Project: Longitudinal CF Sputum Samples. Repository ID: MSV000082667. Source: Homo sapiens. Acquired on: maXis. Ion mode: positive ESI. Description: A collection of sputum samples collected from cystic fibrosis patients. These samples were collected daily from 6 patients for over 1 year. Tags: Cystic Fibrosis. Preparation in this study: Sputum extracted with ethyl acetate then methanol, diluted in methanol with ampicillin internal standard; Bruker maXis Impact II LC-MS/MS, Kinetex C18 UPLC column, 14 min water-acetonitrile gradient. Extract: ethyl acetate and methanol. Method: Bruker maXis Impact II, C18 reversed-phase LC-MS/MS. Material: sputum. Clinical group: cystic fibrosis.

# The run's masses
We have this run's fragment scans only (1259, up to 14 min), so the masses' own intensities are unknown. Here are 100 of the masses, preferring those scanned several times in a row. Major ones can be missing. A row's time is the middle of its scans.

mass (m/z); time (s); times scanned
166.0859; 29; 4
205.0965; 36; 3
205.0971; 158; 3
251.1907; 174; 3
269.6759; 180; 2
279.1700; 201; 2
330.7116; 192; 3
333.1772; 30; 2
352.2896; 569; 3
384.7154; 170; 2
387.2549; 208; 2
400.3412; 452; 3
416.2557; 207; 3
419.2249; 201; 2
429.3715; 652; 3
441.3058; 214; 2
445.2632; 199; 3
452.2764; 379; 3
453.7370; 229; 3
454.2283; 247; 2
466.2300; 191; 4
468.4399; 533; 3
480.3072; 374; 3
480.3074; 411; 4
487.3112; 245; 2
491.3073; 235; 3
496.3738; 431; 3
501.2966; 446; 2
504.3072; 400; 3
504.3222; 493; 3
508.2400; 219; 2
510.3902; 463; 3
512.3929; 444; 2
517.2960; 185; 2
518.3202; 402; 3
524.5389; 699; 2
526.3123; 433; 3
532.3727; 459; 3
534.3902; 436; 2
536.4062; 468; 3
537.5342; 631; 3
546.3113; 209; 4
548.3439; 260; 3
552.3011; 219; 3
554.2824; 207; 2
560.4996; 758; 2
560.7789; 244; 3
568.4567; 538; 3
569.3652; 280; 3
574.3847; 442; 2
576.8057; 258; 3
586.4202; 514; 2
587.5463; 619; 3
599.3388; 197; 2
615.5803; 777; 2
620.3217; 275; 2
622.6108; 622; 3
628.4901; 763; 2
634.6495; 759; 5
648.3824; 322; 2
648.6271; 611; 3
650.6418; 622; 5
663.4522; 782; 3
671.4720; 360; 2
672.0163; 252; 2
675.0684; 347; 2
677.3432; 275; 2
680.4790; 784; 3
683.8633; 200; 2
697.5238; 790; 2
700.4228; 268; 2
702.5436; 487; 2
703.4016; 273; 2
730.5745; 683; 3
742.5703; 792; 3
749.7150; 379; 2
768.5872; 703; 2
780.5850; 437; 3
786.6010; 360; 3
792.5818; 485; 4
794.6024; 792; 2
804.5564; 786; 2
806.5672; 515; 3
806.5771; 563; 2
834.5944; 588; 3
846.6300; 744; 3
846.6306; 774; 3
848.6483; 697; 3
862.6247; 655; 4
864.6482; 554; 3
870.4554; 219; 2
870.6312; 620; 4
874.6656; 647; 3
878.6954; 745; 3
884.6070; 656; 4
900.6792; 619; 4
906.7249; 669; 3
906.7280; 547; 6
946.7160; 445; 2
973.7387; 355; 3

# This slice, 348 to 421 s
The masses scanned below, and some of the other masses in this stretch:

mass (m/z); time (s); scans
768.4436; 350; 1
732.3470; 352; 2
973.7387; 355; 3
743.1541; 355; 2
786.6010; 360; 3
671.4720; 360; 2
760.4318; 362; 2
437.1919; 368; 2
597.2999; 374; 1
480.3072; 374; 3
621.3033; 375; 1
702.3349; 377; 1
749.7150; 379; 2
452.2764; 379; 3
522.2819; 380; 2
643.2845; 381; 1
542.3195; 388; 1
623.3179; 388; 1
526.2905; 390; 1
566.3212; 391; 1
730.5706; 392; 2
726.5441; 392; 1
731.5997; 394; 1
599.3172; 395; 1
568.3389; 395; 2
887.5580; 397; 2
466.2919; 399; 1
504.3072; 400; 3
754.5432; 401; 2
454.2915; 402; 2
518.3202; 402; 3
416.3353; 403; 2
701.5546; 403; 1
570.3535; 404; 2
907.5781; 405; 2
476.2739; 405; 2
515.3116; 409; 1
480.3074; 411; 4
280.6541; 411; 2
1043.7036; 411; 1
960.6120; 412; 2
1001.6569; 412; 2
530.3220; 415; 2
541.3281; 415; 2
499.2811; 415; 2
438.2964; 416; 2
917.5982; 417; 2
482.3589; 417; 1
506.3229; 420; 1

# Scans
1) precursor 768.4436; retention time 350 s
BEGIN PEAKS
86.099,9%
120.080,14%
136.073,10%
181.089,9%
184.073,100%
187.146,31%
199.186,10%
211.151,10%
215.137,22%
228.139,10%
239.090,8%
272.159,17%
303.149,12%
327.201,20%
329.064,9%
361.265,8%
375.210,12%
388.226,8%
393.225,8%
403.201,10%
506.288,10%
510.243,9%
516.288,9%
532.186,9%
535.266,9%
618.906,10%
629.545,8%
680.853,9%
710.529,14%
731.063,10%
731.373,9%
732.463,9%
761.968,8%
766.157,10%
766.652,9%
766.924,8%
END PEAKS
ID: A weak lead: PS 34:6;O, C40H66NO11P, [M+H]+.
Assigned peaks:
- 535.266 = C25H44O10P+
- 516.288 = C29H43NO5P+
- 510.243 = C22H41NO10P+
- 506.288 = C24H45NO8P+
- 403.201 = C23H32O4P+
- 393.225 = C22H33O6+
- 327.201 = C14H31O8+
- 239.090 = C12H15O5+
- 228.139 = C15H18NO+

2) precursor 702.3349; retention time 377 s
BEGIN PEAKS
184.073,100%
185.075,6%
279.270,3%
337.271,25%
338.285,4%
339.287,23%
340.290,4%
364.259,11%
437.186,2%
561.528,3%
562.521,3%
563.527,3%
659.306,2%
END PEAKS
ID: Formula candidates: C40H46F2N3O6+, score 0.84. If right, neutral C40H45F2N3O6, [M+H]+.

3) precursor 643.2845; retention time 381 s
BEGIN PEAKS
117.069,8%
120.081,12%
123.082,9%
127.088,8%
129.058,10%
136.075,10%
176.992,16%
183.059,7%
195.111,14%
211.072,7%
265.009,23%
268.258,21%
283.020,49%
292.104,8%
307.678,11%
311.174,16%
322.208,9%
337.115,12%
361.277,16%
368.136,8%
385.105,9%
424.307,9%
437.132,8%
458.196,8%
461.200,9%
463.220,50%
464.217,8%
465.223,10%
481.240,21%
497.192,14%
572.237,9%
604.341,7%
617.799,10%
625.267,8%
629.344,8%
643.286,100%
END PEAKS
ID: Neutral losses: C6H12O6 to 463.220. By mass alone: 120.081 C8H10N+, 117.069 C9H9+. Often a marker: 120.081 (phenylalanine immonium); isomers are possible.

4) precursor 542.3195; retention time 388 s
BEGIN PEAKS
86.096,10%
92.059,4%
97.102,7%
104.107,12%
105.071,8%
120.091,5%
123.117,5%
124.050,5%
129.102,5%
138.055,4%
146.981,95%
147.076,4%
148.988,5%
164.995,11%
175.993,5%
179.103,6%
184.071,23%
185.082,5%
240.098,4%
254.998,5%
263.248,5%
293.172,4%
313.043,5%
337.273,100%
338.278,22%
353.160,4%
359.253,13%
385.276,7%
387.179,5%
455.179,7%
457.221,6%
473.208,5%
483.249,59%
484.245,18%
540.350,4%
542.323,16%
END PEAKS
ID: Best ion formula, uncertain: C26H50NNaO7P+. Likely class: Glycerophospholipids.
Assigned peaks:
- 542.323 = precursor
- 484.245 = C22H40NNaO7P+ loss of C4H10
- 483.249 = C23H41NaO7P+ loss of C3H9N
- 337.273 = C21H37O3+
- 293.172 = C15H26NaO4+
- 179.103 = C9H16NaO2+
- 146.981 = C2H5NaO4P+
- 138.055 = C7H8NO2+
- 123.117 = C9H15+
- 104.107 = C5H14NO+
- 86.096 = C5H12N+

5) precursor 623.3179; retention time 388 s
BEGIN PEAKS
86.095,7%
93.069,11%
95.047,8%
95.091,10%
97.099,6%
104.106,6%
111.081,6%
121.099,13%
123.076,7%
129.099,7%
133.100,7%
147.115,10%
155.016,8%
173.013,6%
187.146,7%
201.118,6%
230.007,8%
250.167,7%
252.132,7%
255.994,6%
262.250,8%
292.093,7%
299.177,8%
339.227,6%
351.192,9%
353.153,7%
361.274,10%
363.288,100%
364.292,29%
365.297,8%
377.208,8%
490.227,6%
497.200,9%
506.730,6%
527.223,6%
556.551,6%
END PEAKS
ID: A weak lead: LPI 20:3, C29H51O12P, [M+H]+. A better scan would help confirm this.
Assigned peaks:
- 527.223 = C22H40O12P+ loss of C7H12
- 377.208 = C18H34O6P+
- 363.288 = C23H39O3+
- 361.274 = C23H37O3+
- 351.192 = C16H32O6P+
- 299.177 = C16H28O3P+
- 133.100 = C10H13+
- 111.081 = C7H11O+
- 93.069 = C7H9+

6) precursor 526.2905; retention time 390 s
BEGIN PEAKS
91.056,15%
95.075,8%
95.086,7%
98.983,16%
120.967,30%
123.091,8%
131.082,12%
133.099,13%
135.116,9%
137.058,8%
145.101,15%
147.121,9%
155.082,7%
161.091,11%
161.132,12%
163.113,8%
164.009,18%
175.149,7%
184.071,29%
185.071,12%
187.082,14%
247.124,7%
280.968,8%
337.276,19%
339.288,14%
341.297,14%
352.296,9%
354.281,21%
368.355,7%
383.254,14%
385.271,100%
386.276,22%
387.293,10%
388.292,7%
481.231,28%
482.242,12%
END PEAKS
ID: The ion is C27H45NO7P+.

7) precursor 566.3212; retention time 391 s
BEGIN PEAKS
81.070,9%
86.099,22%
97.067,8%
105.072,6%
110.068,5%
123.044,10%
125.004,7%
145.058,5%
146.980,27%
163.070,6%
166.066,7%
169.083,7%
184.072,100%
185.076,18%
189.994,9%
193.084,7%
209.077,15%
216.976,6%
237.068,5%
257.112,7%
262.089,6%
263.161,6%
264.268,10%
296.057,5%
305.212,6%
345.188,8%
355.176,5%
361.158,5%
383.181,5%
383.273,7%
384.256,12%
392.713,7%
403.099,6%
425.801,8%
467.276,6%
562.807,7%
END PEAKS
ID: Best ion formula, uncertain: C28H50NNaO7P+.
Assigned peaks:
- 305.212 = C19H29O3+
- 264.268 = C18H34N+
- 263.161 = C14H24NaO3+
- 193.084 = C9H14NaO3+
- 169.083 = C7H14NaO3+
- 166.066 = C12H8N+
- 123.044 = C7H7O2+
- 81.070 = C6H9+

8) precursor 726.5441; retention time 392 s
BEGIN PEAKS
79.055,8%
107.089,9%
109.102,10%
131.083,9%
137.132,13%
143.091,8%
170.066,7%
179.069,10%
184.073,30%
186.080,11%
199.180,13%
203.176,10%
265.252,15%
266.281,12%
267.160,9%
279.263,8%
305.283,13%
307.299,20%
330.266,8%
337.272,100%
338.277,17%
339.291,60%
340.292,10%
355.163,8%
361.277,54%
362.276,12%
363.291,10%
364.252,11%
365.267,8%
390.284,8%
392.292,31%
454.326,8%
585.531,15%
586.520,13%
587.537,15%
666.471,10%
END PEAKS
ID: Best ion formula, uncertain: C41H77NO7P+. Likely class: Glycerophospholipids.
Assigned peaks:
- 587.537 = C39H71O3+
- 586.520 = C38H68NO3+
- 365.267 = C22H37O4+
- 361.277 = C26H35N+•
- 339.291 = C21H39O3+
- 337.272 = C21H37O3+
- 307.299 = C21H39O+
- 305.283 = C21H37O+
- 267.160 = C15H23O4+
- 265.252 = C18H33O+
- 137.132 = C10H17+
- 109.102 = C8H13+
- 79.055 = C6H7+

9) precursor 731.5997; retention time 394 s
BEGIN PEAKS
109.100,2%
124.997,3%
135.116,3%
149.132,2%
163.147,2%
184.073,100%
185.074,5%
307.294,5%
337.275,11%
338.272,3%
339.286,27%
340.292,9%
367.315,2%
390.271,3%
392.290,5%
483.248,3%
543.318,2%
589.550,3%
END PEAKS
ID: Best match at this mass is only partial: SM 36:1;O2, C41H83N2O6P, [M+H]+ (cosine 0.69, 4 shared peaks).

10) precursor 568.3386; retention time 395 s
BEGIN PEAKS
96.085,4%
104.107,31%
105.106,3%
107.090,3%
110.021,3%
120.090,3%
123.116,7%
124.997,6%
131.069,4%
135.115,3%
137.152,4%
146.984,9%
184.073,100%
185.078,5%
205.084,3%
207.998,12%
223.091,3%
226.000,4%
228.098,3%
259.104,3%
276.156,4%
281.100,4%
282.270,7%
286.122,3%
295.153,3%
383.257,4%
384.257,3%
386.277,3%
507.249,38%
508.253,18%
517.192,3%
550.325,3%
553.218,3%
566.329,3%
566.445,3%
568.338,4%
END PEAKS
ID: A weak lead: LPC 22:6, C30H50NO7P, [M+H]+.
Assigned peaks:
- 568.338 = precursor
- 146.984 = C4H4O4P+
- 123.116 = C9H15+
- 104.107 = C5H14NO+

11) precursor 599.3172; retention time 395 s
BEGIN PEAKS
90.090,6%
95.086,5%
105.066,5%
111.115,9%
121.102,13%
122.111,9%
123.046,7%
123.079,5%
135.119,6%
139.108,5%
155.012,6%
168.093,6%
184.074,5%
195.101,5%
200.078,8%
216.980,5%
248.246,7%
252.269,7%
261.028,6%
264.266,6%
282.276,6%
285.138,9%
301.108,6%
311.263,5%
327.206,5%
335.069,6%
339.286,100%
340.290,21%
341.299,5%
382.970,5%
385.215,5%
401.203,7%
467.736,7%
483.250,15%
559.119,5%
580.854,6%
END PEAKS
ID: Best ion formula, uncertain: C27H52O12P+. A better scan would help confirm this.

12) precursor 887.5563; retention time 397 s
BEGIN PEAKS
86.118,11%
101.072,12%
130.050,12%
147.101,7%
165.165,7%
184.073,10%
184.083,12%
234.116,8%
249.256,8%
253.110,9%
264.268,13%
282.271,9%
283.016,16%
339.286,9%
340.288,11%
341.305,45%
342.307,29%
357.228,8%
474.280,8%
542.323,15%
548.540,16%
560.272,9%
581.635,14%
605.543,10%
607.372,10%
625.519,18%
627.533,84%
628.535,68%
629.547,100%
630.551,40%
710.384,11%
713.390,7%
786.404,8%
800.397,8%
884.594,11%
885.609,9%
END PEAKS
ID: A weak lead: PI 36:1, C45H85O13P, [M+Na]+. A better scan would help confirm this.
Assigned peaks:
- 607.372 = C32H57NaO7P+
- 357.228 = C19H33O6+
- 341.305 = C21H41O3+
- 339.286 = C19H40NaO3+
- 147.101 = C7H15O3+

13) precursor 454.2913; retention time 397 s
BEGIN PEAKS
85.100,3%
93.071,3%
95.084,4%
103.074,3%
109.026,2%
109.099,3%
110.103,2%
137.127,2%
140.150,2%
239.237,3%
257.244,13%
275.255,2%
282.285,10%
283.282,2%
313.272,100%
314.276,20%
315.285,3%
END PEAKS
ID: LPE 16:0, C21H44NO7P, [M+H]+; lysophosphatidylethanolamine by its class-specific fragments.
Assigned peaks:
- 313.272 = C19H37O3+

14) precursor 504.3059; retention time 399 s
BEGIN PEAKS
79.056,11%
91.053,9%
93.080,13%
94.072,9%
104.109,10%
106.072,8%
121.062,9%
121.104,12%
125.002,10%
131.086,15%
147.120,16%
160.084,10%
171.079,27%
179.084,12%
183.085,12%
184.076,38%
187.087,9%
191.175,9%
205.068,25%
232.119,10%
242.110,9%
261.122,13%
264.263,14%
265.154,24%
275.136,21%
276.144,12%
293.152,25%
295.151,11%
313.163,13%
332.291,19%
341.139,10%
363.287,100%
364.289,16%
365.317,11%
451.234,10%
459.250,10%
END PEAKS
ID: Best ion formula, uncertain: C25H47NO7P+.

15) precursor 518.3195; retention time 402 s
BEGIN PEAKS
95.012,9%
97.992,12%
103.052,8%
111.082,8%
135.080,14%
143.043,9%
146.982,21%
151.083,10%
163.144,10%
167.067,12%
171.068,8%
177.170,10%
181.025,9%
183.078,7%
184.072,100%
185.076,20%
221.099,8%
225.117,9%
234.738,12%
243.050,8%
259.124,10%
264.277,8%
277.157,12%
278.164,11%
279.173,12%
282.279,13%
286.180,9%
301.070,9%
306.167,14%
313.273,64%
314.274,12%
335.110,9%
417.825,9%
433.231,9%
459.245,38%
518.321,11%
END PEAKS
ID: Best ion formula, uncertain: C24H50NNaO7P+. Likely class: Glycerophospholipids.
Assigned peaks:
- 518.321 = precursor
- 459.245 = C21H41NaO7P+ loss of C3H9N
- 433.231 = C19H39NaO7P+ loss of C5H11N
- 313.273 = C19H37O3+
- 282.279 = C18H36NO+
- 167.067 = C7H12NaO3+
- 146.982 = C2H5NaO4P+
- 135.080 = C9H11O+

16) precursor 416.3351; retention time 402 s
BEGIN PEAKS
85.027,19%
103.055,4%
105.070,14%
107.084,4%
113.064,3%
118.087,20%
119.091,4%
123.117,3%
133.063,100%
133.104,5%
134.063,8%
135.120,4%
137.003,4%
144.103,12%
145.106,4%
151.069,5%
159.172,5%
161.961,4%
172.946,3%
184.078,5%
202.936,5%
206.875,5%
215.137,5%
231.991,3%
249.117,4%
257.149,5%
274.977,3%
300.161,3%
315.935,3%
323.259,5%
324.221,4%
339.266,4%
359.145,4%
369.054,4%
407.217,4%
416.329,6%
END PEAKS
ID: Best ion formula, uncertain: C23H46NO5+. A better scan would help confirm this.

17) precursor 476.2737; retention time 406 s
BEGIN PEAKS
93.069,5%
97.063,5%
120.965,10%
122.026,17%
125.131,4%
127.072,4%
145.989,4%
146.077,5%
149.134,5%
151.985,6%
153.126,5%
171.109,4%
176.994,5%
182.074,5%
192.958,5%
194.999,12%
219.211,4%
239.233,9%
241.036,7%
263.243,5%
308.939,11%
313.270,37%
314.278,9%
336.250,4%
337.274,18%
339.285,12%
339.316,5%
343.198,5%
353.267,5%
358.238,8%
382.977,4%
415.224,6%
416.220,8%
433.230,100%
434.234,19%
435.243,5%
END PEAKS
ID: Appears at about the same time as scan 13, and together they fit one molecule, C21H44NO7P, as [M+H]+ there and [M+Na]+ here. A weak lead: LPE 16:0, C21H44NO7P, [M+Na]+. A better scan would help confirm this.
Assigned peaks:
- 433.230 = C19H39NaO7P+ loss of C2H5N
- 353.267 = C19H38NaO4+
- 339.285 = C19H40NaO3+
- 219.211 = C16H27+
- 153.126 = C10H17O+
- 97.063 = C4H10NaO+
- 93.069 = C7H9+

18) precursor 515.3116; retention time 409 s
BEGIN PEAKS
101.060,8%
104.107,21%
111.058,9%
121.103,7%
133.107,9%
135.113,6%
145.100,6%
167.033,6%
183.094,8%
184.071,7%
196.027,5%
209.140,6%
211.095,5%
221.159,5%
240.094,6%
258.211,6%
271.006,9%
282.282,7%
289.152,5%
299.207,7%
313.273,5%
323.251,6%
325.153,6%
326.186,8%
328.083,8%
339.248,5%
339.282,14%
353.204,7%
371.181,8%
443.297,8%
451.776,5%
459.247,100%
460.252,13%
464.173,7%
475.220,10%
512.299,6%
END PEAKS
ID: Neutral losses: C6H8O6 to 339.282. By mass alone: 135.113 C5H15N2O2+, 104.107 C5H14NO+, 101.060 C5H9O2+. Often a marker: 104.107 (choline); isomers are possible.

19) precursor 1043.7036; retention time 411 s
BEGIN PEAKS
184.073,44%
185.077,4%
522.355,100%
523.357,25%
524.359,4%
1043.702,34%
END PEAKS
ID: The ion is C52H105N2O14P2+. Much of the strong signal is not assigned to this ion.

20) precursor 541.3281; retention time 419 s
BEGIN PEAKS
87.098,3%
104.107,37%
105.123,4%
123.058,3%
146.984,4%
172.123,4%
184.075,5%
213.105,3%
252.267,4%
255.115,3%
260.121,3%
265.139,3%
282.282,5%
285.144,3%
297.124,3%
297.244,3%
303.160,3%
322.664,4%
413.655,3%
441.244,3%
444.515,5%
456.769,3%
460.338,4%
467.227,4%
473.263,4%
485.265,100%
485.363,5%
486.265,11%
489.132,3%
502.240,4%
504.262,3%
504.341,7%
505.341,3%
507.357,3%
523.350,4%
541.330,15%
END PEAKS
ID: Neutral losses: C4H8 to 485.265. By mass alone: 104.107 C5H14NO+. Often a marker: 104.107 (choline); isomers are possible.

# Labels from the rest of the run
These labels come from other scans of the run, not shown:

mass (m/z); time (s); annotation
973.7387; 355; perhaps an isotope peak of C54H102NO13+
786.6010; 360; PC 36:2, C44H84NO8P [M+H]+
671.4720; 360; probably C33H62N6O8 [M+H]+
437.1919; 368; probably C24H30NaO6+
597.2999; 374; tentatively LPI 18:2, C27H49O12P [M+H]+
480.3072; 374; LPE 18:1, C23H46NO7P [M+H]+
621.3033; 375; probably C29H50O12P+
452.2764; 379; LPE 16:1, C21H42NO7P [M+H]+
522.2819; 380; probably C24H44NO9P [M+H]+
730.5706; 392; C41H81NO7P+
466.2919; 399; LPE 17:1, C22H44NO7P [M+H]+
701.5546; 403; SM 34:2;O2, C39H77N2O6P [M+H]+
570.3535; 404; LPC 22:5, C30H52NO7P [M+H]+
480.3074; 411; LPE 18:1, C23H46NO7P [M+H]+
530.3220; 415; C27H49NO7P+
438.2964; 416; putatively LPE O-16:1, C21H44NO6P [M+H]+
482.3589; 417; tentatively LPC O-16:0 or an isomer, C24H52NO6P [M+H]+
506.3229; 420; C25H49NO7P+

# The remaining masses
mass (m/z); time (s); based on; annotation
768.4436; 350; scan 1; tentatively PS 34:6;O, C40H66NO11P [M+H]+
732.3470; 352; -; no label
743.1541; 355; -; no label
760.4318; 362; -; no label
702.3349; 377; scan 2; no label
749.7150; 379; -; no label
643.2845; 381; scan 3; no label
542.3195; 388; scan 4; tentatively C26H50NNaO7P+
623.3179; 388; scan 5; tentatively LPI 20:3, C29H51O12P [M+H]+
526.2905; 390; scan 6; probably C27H45NO7P+
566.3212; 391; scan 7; tentatively C28H50NNaO7P+
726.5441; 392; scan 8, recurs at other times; tentatively C41H77NO7P+ (perhaps background, or a peak's tail)
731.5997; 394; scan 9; no label
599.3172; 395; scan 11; tentatively C27H52O12P+
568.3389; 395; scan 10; tentatively LPC 22:6, C30H50NO7P [M+H]+
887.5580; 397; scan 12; tentatively PI 36:1, C45H85O13P [M+Na]+
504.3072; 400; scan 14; tentatively C25H47NO7P+
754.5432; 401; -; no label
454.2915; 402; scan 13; LPE 16:0, C21H44NO7P [M+H]+
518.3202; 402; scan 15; tentatively C24H50NNaO7P+
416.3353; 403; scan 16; tentatively C23H46NO5+
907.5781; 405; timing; probably [2M+H]+ of the molecule that gives 454.2915 (LPE 16:0)
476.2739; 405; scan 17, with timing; probably [M+Na]+ of the molecule that gives 454.2915 (LPE 16:0)
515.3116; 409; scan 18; no label
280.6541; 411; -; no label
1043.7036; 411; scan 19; probably C52H105N2O14P2+ (the spectrum may be mixed)
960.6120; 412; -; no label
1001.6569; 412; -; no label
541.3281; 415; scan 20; no label
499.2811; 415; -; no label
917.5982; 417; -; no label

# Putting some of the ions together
- At 402 s, 3 masses probably come from one molecule, LPE 16:0 (C21H44NO7P): 454.2915 [M+H]+, 476.2739 [M+Na]+ and 907.5781 [2M+H]+.